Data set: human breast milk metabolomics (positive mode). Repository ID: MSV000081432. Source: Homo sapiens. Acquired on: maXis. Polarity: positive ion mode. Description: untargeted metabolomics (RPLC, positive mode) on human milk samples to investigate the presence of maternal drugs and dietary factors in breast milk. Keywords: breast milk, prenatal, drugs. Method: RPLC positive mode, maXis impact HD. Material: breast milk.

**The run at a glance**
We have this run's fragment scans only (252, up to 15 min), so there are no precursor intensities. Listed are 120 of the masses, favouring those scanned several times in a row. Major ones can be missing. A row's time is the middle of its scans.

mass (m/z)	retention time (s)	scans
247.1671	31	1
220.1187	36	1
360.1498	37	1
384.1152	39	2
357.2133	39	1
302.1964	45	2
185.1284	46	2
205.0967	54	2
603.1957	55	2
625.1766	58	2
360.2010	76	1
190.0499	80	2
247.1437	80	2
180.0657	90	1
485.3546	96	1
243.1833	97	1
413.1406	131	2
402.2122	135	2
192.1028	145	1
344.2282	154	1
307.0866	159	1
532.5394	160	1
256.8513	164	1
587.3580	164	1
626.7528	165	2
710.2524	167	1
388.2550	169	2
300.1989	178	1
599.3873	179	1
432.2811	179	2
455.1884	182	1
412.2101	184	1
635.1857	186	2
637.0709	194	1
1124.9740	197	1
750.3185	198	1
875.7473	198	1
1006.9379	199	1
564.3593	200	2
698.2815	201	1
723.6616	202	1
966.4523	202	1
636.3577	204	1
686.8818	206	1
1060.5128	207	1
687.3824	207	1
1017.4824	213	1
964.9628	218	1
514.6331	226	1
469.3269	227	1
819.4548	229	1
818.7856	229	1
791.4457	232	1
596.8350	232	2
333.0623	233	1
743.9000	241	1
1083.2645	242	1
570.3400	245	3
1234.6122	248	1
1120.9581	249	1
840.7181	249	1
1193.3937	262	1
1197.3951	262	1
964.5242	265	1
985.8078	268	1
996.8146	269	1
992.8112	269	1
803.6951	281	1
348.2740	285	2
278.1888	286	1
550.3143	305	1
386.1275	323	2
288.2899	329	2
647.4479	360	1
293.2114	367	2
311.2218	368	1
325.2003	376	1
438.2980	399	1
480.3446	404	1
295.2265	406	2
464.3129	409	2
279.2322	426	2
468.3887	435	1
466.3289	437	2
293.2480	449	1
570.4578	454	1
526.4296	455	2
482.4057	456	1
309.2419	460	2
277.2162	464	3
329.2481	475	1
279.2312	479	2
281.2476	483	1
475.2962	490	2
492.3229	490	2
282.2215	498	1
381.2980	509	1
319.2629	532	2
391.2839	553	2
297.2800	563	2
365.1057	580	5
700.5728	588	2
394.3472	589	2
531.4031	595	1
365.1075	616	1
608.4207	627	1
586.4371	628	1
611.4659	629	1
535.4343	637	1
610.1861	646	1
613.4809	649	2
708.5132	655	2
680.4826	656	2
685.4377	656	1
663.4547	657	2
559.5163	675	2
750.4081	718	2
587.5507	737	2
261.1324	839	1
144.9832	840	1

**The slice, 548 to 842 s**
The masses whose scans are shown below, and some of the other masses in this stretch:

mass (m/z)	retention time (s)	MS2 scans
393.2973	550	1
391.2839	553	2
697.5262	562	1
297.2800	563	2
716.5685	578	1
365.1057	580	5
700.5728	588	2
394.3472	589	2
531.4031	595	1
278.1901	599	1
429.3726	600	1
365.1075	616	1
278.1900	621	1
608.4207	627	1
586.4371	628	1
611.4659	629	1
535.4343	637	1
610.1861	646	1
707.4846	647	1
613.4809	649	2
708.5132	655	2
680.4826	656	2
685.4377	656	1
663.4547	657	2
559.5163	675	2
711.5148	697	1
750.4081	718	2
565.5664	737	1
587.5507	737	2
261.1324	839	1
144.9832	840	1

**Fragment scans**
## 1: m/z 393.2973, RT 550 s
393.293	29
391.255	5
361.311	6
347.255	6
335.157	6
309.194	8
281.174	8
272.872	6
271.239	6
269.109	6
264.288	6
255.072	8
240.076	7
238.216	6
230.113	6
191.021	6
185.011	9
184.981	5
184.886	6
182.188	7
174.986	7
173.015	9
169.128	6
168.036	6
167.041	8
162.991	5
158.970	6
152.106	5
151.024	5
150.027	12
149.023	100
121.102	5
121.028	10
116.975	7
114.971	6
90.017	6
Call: Best ion formula, uncertain: C22H42NaO4+. The call may need more than this one scan.

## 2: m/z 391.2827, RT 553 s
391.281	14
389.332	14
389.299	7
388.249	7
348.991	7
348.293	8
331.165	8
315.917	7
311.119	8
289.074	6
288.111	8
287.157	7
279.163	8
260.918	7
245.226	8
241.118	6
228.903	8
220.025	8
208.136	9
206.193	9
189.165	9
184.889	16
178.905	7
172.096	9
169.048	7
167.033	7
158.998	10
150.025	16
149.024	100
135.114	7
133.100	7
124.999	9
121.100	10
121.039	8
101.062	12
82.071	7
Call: C24H39O4+; most likely C24H38O4 as [M+H]+. No structure assigned. Likely class: Benzene and substituted derivatives. A better scan would help confirm this.
Chance of each structure for C24H38O4 [M+H]+: 2-hexadecoxycarbonylbenzoic acid, CCCCCCCCCCCCCCCCOC(=O)c1ccccc1C(=O)O: 6% | Dioctyl Phthalate, CCCCCCCCOC(=O)c1ccccc1C(=O)OCCCCCCCC: 5% | 2-O-octan-3-yl 1-O-octyl benzene-1,2-dicarboxylate, CCCCCCCCOC(=O)c1ccccc1C(=O)OC(CC)CCCCC: 4% | not listed: 85%

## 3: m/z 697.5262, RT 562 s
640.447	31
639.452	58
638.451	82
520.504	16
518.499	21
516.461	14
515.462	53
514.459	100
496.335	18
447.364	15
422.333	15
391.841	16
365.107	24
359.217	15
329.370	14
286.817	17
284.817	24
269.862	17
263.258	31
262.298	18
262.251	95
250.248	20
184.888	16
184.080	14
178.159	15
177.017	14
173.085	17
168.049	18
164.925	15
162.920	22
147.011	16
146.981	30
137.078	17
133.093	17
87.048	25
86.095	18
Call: Best ion formula, uncertain: C37H75N2NaO6P+.

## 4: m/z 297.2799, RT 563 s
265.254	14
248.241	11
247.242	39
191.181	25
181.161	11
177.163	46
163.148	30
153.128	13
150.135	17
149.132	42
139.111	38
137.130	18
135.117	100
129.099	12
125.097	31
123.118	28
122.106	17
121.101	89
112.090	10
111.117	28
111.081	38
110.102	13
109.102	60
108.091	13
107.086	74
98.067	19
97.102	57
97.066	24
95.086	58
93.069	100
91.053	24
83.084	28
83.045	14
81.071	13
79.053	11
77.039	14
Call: C19H37O2+; most likely C19H36O2 as [M+H]+. No structure assigned. Likely class: Fatty Acyls.

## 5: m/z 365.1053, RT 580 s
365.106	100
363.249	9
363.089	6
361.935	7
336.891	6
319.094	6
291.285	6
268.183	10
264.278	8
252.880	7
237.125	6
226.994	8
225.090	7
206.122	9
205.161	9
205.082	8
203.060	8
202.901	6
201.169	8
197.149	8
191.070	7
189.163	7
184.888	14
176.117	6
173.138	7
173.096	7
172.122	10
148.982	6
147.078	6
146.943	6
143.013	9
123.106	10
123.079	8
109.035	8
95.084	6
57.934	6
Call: Best ion formula, uncertain: C12H22NaO11+. A better scan would help confirm this.

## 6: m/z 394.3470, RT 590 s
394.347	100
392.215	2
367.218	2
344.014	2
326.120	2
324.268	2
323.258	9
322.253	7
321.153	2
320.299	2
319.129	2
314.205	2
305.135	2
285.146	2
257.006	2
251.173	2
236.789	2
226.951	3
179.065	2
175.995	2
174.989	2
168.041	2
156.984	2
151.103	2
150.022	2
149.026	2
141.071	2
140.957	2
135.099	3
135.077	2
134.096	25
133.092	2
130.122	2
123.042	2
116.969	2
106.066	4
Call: C28H44N+; most likely C28H43N as [M+H]+. No structure assigned. Likely class: Benzene and substituted derivatives.

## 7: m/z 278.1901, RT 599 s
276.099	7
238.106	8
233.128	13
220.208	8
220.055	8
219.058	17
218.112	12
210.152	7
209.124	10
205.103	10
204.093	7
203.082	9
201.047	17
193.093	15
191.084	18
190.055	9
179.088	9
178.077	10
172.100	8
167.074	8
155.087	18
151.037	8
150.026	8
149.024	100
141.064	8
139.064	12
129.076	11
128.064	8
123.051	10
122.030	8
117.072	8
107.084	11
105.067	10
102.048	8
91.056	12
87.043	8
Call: Best ion formula, uncertain: C20H24N+. Some main peaks are unassigned, so the spectrum may be mixed.

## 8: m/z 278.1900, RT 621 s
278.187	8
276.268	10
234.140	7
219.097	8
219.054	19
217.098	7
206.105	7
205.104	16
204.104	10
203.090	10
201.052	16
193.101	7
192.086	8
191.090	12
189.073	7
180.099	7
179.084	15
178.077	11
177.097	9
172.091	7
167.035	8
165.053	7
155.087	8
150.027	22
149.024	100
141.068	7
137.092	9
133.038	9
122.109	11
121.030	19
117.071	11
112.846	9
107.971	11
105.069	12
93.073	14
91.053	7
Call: Best ion formula, uncertain: C20H24N+. Some main peaks are unassigned, so the spectrum may be mixed.

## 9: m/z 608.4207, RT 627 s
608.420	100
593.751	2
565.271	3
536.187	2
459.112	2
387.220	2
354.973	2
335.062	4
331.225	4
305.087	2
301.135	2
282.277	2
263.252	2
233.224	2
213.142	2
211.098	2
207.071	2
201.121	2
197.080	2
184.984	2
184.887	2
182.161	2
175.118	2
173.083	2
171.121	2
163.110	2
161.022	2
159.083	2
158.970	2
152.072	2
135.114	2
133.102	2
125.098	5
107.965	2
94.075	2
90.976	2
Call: Best ion formula, uncertain: C36H60NNaO3P+. Another ion of the same compound would help confirm this.

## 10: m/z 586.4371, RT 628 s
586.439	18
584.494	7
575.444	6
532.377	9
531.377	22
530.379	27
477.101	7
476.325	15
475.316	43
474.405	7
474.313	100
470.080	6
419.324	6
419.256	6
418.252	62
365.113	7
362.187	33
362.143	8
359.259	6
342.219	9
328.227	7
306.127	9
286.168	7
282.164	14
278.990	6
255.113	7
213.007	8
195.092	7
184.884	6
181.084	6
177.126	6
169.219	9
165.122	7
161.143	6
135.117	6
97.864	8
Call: C36H61NO3P+; most likely C36H60NO3P as [M+H]+. No structure assigned. Likely class: Benzene and substituted derivatives.
Chance of each structure for C36H60NO3P [M+H]+: CCCCN(CCCC)P(=O)(Oc1ccc(C(C)(C)C)cc1C(C)(C)C)Oc1ccc(C(C)(C)C)cc1C(C)(C)C (in silico): 11% | CC(C)(C)c1cc(C(C)(C)C)c(OP(N)(=O)Oc2c(C(C)(C)C)cc(C(C)(C)C)cc2C(C)(C)C)c(C(C)(C)C)c1 (in silico): 3% | not listed: 86%

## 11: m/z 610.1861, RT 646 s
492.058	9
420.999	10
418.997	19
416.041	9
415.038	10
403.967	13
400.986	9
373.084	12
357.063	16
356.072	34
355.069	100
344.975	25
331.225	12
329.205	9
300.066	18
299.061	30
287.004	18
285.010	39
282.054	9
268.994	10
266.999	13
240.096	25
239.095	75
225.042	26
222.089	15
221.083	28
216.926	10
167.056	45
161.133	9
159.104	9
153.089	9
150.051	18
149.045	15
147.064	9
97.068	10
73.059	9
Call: Reads as siloxane background ion.

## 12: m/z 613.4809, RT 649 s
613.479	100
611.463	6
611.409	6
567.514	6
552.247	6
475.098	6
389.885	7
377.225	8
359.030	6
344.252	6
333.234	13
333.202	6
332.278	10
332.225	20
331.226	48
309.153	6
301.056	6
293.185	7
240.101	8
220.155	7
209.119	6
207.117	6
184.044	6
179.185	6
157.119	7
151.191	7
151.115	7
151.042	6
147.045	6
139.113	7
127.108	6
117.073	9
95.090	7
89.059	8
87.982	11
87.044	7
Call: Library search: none. No formula scored well. By mass alone: 139.113 C9H15O+, 89.059 C4H9O2+, 87.044 C4H7O2+.

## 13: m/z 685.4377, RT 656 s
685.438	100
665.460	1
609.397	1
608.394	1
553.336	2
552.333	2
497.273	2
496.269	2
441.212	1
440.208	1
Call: Best ion formula, uncertain: C42H63NaO4P+. Another ion of the same compound would help confirm this.

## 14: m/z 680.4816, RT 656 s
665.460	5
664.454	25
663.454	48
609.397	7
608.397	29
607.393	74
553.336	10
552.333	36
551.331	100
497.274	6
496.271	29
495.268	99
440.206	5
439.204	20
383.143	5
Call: Best ion formula, uncertain: C42H67NO4P+. Likely class: Organic phosphoric acids and derivatives.

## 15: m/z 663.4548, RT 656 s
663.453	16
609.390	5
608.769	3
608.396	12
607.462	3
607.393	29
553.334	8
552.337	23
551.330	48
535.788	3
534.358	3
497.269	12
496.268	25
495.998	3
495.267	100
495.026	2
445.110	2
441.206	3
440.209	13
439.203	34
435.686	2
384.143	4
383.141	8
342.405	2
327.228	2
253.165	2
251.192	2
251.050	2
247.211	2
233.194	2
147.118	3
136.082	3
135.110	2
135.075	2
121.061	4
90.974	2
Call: [M+H]+, C42H63O4P, CC(C)(C)c1ccc(OP(=O)(Oc2ccc(C(C)(C)C)cc2C(C)(C)C)Oc2ccc(C(C)(C)C)cc2C(C)(C)C)c(C(C)(C)C)c1, Tris(2,4-di-tert-butylphenyl)phosphate [level 2]. Class: Organic acids and derivatives / Organic phosphoric acids and derivatives.

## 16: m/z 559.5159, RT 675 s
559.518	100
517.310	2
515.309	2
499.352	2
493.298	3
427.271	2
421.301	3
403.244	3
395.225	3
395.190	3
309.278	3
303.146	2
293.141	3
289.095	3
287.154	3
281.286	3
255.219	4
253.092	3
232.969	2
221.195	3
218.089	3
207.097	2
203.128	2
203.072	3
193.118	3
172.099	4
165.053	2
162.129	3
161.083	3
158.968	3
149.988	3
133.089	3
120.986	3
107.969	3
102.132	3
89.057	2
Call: Best ion formula, uncertain: C34H68N2NaO2+. Another ion of the same compound would help confirm this.

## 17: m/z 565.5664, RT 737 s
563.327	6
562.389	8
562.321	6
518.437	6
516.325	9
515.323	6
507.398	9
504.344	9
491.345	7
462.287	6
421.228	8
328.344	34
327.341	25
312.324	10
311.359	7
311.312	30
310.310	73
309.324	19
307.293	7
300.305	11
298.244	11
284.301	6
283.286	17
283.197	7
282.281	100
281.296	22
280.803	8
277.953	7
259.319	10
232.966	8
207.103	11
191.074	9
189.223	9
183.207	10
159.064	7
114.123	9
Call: [M+H]+ of C36H72N2O2; a weak lead is N-[2-(hexadecanoylamino)ethyl]octadecanamide, CCCCCCCCCCCCCCCCCC(=O)NCCNC(=O)CCCCCCCCCCCCCCC or something close to it. A better scan would help confirm this.

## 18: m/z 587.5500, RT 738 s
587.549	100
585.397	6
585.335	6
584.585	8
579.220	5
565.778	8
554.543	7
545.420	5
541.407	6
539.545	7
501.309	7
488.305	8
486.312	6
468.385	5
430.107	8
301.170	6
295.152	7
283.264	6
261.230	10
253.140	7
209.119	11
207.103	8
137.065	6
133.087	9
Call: Elutes with scan 17, and the two masses fit one molecule, C36H72N2O2, as [M+H]+ there and [M+Na]+ here. So this ion is probably C36H72N2NaO2+.

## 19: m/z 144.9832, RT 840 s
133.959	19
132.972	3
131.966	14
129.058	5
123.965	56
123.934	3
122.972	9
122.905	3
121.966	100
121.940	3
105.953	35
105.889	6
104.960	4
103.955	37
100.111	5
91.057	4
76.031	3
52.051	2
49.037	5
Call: Reads as inorganic or metal-containing ion.

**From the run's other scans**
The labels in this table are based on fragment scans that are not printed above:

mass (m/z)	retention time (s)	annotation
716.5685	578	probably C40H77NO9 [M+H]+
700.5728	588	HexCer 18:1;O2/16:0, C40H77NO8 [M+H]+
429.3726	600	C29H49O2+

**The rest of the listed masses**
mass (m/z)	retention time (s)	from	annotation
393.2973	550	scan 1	tentatively C22H42NaO4+
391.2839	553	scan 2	probably C24H38O4 [M+H]+
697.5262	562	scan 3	tentatively C37H75N2NaO6P+
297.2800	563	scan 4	probably C19H36O2 [M+H]+
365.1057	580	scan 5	tentatively C12H22NaO11+
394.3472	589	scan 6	probably C28H43N [M+H]+
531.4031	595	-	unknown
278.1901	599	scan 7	tentatively C20H24N+ (the spectrum may be mixed)
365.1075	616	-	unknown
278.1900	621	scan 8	tentatively C20H24N+ (the spectrum may be mixed)
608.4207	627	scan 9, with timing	probably [M+Na]+ of the molecule that gives 586.4371 (C36H60NO3P)
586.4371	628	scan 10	probably C36H60NO3P [M+H]+
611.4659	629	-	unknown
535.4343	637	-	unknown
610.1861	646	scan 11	probably a siloxane background ion
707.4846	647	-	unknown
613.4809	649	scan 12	unknown
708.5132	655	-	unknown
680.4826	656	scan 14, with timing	probably [M+NH4]+ of the molecule that gives 663.4547 (putatively Tris(2,4-di-tert-butylphenyl)phosphate), usually a lab contaminant
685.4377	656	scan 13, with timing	probably [M+Na]+ of the molecule that gives 663.4547 (putatively Tris(2,4-di-tert-butylphenyl)phosphate), usually a lab contaminant
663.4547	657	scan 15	putatively Tris(2,4-di-tert-butylphenyl)phosphate, C42H63O4P [M+H]+, usually a lab contaminant
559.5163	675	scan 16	tentatively C34H68N2NaO2+
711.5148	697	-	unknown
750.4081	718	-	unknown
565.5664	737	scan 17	tentatively N-[2-(hexadecanoylamino)ethyl]octadecanamide or an isomer, C36H72N2O2 [M+H]+, usually a lab contaminant
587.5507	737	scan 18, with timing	probably [M+Na]+ of the molecule that gives 565.5664 (tentatively N-[2-(hexadecanoylamino)ethyl]octadecanamide or an isomer), usually a lab contaminant
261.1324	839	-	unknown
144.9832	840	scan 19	probably an inorganic or metal-containing ion

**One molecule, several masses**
- At 628 s, 2 masses probably come from one molecule, C36H60NO3P: 586.4371 [M+H]+ and 608.4207 [M+Na]+.
- At 657 s, 3 masses probably come from one molecule, putatively Tris(2,4-di-tert-butylphenyl)phosphate (C42H63O4P), usually a lab contaminant: 663.4547 [M+H]+, 685.4377 [M+Na]+ and 680.4826 [M+NH4]+.
- At 737 s, 2 masses probably come from one molecule, tentatively N-[2-(hexadecanoylamino)ethyl]octadecanamide or an isomer (C36H72N2O2), usually a lab contaminant: 565.5664 [M+H]+ and 587.5507 [M+Na]+.